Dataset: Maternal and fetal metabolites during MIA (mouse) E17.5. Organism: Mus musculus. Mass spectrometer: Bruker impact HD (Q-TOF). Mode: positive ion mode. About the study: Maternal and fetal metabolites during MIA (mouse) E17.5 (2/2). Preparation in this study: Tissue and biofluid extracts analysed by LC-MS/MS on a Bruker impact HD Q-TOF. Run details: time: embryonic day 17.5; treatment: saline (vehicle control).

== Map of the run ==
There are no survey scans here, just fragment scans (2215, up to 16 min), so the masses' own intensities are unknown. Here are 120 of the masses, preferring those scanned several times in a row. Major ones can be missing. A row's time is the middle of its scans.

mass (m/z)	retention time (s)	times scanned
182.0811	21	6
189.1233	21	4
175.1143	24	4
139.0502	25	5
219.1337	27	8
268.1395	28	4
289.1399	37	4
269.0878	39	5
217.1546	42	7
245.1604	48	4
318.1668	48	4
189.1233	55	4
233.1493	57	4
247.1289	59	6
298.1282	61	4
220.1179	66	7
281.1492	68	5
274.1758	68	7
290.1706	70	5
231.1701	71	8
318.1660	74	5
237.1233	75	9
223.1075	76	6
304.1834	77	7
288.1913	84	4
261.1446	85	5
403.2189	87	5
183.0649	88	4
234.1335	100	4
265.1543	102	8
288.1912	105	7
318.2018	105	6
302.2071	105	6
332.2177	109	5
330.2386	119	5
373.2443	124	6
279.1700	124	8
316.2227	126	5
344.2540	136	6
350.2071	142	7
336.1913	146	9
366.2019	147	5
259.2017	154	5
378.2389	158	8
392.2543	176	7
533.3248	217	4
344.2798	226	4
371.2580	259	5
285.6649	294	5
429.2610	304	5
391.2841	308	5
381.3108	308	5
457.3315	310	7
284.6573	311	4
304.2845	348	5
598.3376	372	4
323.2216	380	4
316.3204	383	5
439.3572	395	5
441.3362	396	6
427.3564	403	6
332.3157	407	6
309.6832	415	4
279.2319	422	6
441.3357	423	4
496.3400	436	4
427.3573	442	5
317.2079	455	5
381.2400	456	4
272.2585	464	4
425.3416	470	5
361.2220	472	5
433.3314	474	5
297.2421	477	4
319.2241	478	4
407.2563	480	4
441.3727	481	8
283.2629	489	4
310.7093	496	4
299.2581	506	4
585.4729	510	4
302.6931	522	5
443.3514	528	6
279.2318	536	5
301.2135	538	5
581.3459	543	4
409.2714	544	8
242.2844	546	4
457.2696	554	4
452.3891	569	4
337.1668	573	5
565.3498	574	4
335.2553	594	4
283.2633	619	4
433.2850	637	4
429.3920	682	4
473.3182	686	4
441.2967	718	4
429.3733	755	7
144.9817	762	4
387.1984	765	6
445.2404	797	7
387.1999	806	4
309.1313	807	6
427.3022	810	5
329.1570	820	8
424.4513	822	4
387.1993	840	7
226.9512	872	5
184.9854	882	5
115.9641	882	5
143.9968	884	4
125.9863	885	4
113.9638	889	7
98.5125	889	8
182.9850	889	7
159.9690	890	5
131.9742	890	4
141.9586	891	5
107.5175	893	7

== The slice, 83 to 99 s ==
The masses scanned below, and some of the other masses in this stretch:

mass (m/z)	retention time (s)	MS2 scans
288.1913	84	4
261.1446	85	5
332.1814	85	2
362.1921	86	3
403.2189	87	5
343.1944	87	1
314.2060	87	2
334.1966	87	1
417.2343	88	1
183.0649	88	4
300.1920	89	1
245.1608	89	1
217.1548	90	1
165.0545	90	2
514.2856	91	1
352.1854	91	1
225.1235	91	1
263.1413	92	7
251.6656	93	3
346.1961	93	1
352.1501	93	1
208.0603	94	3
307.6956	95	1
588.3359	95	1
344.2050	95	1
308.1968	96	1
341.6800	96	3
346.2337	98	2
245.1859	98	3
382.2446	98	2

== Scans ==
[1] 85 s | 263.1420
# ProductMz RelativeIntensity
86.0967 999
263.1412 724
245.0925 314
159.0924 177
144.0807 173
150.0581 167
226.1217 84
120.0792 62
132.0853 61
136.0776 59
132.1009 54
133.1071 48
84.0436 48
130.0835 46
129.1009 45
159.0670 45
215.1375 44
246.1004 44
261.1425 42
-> Tentative composition C11H23N2O3S+. The call may need more than this one scan.
Peak formulas, by exact mass:
  m/z 84.0436 C4H6NO+ (loss of C7H17NO2S)
  m/z 86.0967 C5H12N+ (loss of C6H11NO3S)
  m/z 132.1009 C6H14NO2+ (loss of C5H9NOS)
  m/z 144.0807 C10H10N+
  m/z 150.0581 C5H12NO2S+ (loss of C6H11NO)
  m/z 159.0924 C10H11N2+
  m/z 263.1412 C11H23N2O3S+ precursor
Possible structures for C11H22N2O3S [M+H]+ (probability):
  9% Leu-met, CSCCC(NC(=O)C(N)CC(C)C)C(=O)O
  3% H-Ile-Met-OH, CCC(C)C(N)C(=O)NC(CCSC)C(=O)O
  88% something else

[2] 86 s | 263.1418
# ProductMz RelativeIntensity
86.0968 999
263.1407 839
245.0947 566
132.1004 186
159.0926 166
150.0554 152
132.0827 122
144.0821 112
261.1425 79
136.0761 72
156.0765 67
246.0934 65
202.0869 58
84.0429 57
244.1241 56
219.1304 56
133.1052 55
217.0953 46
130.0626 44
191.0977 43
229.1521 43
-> Fragments with one fitting formula: 86.0968 C5H12N+.

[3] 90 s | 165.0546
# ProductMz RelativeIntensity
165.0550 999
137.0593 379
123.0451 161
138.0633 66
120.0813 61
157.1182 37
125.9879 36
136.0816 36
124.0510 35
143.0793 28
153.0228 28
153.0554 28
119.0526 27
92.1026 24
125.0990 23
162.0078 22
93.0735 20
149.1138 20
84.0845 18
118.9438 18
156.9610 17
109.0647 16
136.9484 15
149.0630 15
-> Neutral losses: CO to 137.0593, C2H2O to 123.0451.

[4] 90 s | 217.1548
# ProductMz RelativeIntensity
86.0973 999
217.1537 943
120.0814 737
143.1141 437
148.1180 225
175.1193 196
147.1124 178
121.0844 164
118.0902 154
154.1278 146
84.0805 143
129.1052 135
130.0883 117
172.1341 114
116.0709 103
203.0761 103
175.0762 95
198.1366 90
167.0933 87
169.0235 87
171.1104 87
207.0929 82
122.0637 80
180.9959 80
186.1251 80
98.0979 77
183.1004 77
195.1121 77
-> Neutral losses: CH3NO to 172.1341. Fragments with one fitting formula: 147.1124 C6H15N2O2+, 116.0709 C5H10NO2+, 84.0805 C5H10N+.

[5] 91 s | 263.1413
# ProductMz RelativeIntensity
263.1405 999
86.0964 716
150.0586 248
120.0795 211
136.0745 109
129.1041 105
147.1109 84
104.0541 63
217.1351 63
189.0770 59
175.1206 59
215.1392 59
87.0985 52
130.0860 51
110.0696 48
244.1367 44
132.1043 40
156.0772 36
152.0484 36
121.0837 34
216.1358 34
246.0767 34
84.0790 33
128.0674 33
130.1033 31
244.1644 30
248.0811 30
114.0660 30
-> Tentative composition C11H21N2O5+. What was isolated is the M+2 isotope of that ion.

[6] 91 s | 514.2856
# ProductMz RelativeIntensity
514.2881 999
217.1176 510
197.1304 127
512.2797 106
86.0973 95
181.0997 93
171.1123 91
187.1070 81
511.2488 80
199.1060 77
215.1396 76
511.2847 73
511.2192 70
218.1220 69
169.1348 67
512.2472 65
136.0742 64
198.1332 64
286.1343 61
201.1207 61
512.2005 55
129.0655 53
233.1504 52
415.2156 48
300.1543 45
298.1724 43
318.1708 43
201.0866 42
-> Fragments with one fitting formula: 129.0655 C5H9N2O2+.

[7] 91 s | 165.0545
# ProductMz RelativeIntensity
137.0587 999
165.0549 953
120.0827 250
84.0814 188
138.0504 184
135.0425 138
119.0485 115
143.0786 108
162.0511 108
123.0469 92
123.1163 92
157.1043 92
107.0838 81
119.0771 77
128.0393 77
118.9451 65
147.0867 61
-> Neutral losses: CO to 137.0587, CH2O2 to 119.0485.

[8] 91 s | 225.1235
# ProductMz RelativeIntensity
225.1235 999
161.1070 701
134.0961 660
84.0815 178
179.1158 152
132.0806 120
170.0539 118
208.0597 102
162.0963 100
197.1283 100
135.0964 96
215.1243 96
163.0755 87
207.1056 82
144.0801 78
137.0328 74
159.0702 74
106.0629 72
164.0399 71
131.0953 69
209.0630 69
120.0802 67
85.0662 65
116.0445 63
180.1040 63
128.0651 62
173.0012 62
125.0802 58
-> The ion is C11H17N2O3+.
Peak formulas, by exact mass:
  m/z 84.0815 C5H10N+ (loss of C6H7NO3)
  m/z 120.0802 C8H10N+ (loss of C3H7NO3)
  m/z 132.0806 C9H10N+ (loss of C2H7NO3)
  m/z 134.0961 C9H12N+ (loss of C2H5NO3)
  m/z 144.0801 C10H10N+
  m/z 161.1070 C10H13N2+ (loss of CH2O2 + H2O)
  m/z 163.0755 C10H11O2+ (loss of CH6N2O)
  m/z 197.1283 C10H17N2O2+ (loss of CO)
  m/z 225.1235 C11H17N2O3+ precursor

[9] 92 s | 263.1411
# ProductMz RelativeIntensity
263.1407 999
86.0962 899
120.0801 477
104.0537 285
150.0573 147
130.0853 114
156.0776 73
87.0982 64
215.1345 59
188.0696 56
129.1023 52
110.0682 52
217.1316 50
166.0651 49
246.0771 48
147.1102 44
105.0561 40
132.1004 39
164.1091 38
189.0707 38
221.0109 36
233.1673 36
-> Fragments with one fitting formula: 129.1023 C6H13N2O+, 86.0962 C5H12N+.

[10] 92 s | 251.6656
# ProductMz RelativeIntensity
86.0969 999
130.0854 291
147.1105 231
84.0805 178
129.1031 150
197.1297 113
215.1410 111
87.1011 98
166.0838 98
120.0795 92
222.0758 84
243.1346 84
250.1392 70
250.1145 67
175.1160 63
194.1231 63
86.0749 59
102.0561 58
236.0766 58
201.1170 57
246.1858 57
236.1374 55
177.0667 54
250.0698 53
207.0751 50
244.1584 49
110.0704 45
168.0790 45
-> No confident match or formula.

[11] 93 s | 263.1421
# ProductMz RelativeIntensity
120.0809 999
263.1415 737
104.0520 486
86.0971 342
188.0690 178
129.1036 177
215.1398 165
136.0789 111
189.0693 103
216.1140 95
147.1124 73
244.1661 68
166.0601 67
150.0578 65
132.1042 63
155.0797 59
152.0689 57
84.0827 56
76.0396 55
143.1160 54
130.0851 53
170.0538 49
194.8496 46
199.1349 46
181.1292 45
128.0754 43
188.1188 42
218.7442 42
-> Tentative composition C11H23N2O3S+. The call may need more than this one scan.
Peak formulas, by exact mass:
  m/z 76.0396 C2H6NO2+ (loss of C9H17NOS)
  m/z 86.0971 C5H12N+ (loss of C6H11NO3S)
  m/z 104.0520 C4H10NS+ (loss of C7H13NO3)
  m/z 120.0809 C8H10N+
  m/z 136.0789 C5H14NOS+ (loss of C6H9NO2)
  m/z 147.1124 C6H15N2O2+ (loss of C5H8OS)
  m/z 150.0578 C5H12NO2S+ (loss of C6H11NO)
  m/z 189.0693 C7H13N2O2S+ (loss of C4H10O)
  m/z 215.1398 C10H19N2O3+ (loss of CH4S)
  m/z 263.1415 C11H23N2O3S+ precursor
Possible structures for C11H22N2O3S [M+H]+ (probability):
  11% Leu-met, CSCCC(NC(=O)C(N)CC(C)C)C(=O)O
  4% H-Ile-Met-OH, CCC(C)C(N)C(=O)NC(CCSC)C(=O)O
  85% something else

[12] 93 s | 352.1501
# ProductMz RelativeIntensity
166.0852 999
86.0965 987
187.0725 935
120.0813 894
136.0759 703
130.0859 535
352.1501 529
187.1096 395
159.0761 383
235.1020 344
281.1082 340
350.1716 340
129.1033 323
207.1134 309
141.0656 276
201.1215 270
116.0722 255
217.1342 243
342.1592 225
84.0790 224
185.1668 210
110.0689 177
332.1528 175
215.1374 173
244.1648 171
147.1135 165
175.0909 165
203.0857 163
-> C16H22N3O6+; most likely C16H21N3O6 as [M+H]+. No structure assigned.
Peak formulas, by exact mass:
  m/z 86.0965 C5H12N+
  m/z 120.0813 C8H10N+
  m/z 130.0859 C6H12NO2+
  m/z 136.0759 C8H10NO+
  m/z 141.0656 C6H9N2O2+
  m/z 147.1135 C6H15N2O2+
  m/z 159.0761 C6H11N2O3+ (loss of C10H11NO3)
  m/z 166.0852 C9H12NO2+ (loss of C7H10N2O4)
  m/z 187.1096 C11H13N3+•
  m/z 207.1134 C11H15N2O2+ (loss of C5H7NO4)
  m/z 217.1342 C13H17N2O+ (loss of C3H5NO5)
  m/z 352.1501 C16H22N3O6+ precursor
Possible structures for C16H21N3O6 [M+H]+ (probability):
  16% Ala-Asp-Phe, CC(N)C(=O)NC(CC(=O)O)C(=O)NC(Cc1ccccc1)C(=O)O
  8% Asp-Ala-Phe, CC(NC(=O)C(N)CC(=O)O)C(=O)NC(Cc1ccccc1)C(=O)O
  7% Glu-Gly-Phe, NC(CCC(=O)O)C(=O)NCC(=O)NC(Cc1ccccc1)C(=O)O
  7% Gly-Glu-Phe, NCC(=O)NC(CCC(=O)O)C(=O)NC(Cc1ccccc1)C(=O)O
  62% something else

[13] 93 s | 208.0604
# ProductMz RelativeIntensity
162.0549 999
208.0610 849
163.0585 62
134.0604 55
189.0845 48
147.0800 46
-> C10H10NO4+; most likely C10H9NO4 as [M+H]+. No structure assigned. This scan alone may not settle the call.
Peak formulas, by exact mass:
  m/z 134.0604 C8H8NO+ (loss of C2H2O3)
  m/z 162.0549 C9H8NO2+ (loss of CH2O2)
  m/z 208.0610 C10H10NO4+ precursor
Possible structures for C10H9NO4 [M+H]+ (probability):
  7% 2-(6-hydroxy-2-oxo-1,3-dihydroindol-3-yl)acetic acid, O=C(O)CC1C(=O)Nc2cc(O)ccc21
  6% 2-(7-hydroxy-2-oxo-1,3-dihydroindol-3-yl)acetic acid, O=C(O)CC1C(=O)Nc2c(O)cccc21
  4% 2-(5-hydroxy-2-oxo-1,3-dihydroindol-3-yl)acetic acid, O=C(O)CC1C(=O)Nc2ccc(O)cc21 (in silico)
  83% something else

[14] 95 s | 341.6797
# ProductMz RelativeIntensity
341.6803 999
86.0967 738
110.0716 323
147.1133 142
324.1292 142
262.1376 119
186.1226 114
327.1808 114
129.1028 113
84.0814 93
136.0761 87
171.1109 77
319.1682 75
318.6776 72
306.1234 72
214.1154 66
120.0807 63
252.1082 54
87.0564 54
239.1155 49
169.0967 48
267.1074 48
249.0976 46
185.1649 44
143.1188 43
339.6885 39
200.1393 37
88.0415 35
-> Fragments with one fitting formula: 136.0761 C8H10NO+, 129.1028 C6H13N2O+, 120.0807 C8H10N+, 86.0967 C5H12N+, 84.0814 C5H10N+.

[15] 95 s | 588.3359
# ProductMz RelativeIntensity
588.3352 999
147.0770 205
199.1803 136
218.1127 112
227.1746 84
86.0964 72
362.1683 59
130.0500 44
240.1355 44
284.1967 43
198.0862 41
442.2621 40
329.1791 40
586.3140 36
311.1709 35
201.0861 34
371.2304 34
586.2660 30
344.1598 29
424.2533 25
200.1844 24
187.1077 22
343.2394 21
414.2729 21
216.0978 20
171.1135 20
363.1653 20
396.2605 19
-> C25H46N7O9+; most likely C25H45N7O9 as [M+H]+. No structure assigned. Likely class: Polypeptides.
Peak formulas, by exact mass:
  m/z 86.0964 C5H12N+
  m/z 130.0500 C5H8NO3+
  m/z 147.0770 C5H11N2O3+
  m/z 171.1135 C8H15N2O2+
  m/z 187.1077 C8H15N2O3+
  m/z 199.1803 C11H23N2O+
  m/z 201.0861 C8H13N2O4+
  m/z 216.0978 C8H14N3O4+
  m/z 218.1127 C8H16N3O4+
  m/z 227.1746 C12H23N2O2+
  m/z 240.1355 C13H20O4+•
  m/z 284.1967 C14H26N3O3+
  m/z 363.1653 C16H27O9+
  m/z 371.2304 C19H33NO6+•
  m/z 424.2533 C19H38NO9+ (loss of C6H8N6)
  m/z 442.2621 C15H36N7O8+ (loss of C10H10O)
  m/z 588.3352 C25H46N7O9+ precursor

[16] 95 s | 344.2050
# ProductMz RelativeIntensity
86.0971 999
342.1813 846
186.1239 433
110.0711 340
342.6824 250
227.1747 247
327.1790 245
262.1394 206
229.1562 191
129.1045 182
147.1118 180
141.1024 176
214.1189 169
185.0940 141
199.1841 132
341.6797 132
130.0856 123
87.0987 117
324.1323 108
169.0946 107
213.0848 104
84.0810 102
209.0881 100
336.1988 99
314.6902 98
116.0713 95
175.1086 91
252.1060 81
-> Neutral losses: NH3 to 327.1790. Fragments with one fitting formula: 141.1024 C7H13N2O+, 110.0711 C5H8N3+, 84.0810 C5H10N+.

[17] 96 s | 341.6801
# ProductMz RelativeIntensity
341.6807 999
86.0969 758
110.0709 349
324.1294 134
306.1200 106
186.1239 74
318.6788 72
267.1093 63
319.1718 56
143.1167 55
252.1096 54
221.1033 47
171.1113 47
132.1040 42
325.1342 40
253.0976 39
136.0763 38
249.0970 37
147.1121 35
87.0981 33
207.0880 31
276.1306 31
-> Fragments with one fitting formula: 136.0763 C8H10NO+, 110.0709 C5H8N3+, 86.0969 C5H12N+.

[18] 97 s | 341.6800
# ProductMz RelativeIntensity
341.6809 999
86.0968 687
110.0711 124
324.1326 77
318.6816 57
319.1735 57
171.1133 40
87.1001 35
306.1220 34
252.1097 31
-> Fragments with one fitting formula: 110.0711 C5H8N3+, 86.0968 C5H12N+.

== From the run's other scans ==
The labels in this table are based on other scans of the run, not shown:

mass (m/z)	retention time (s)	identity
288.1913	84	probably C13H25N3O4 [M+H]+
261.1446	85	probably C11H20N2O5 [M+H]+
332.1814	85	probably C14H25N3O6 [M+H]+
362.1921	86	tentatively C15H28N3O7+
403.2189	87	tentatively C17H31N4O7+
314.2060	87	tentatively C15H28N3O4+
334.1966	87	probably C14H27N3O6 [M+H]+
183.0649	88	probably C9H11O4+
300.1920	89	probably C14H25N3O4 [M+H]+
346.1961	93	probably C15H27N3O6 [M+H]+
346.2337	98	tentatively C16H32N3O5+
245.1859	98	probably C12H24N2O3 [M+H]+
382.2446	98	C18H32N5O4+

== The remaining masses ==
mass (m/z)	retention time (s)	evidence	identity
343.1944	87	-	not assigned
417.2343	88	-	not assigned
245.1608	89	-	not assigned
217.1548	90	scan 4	not assigned
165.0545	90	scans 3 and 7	not assigned
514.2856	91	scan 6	not assigned
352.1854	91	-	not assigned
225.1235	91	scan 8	C11H17N2O3+
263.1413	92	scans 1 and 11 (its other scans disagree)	tentatively C11H23N2O3S+
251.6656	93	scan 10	not assigned
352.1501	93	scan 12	probably C16H21N3O6 [M+H]+
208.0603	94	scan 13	probably C10H9NO4 [M+H]+
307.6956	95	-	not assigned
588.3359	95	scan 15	probably C25H45N7O9 [M+H]+
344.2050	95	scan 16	not assigned
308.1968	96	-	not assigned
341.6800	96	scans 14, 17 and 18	not assigned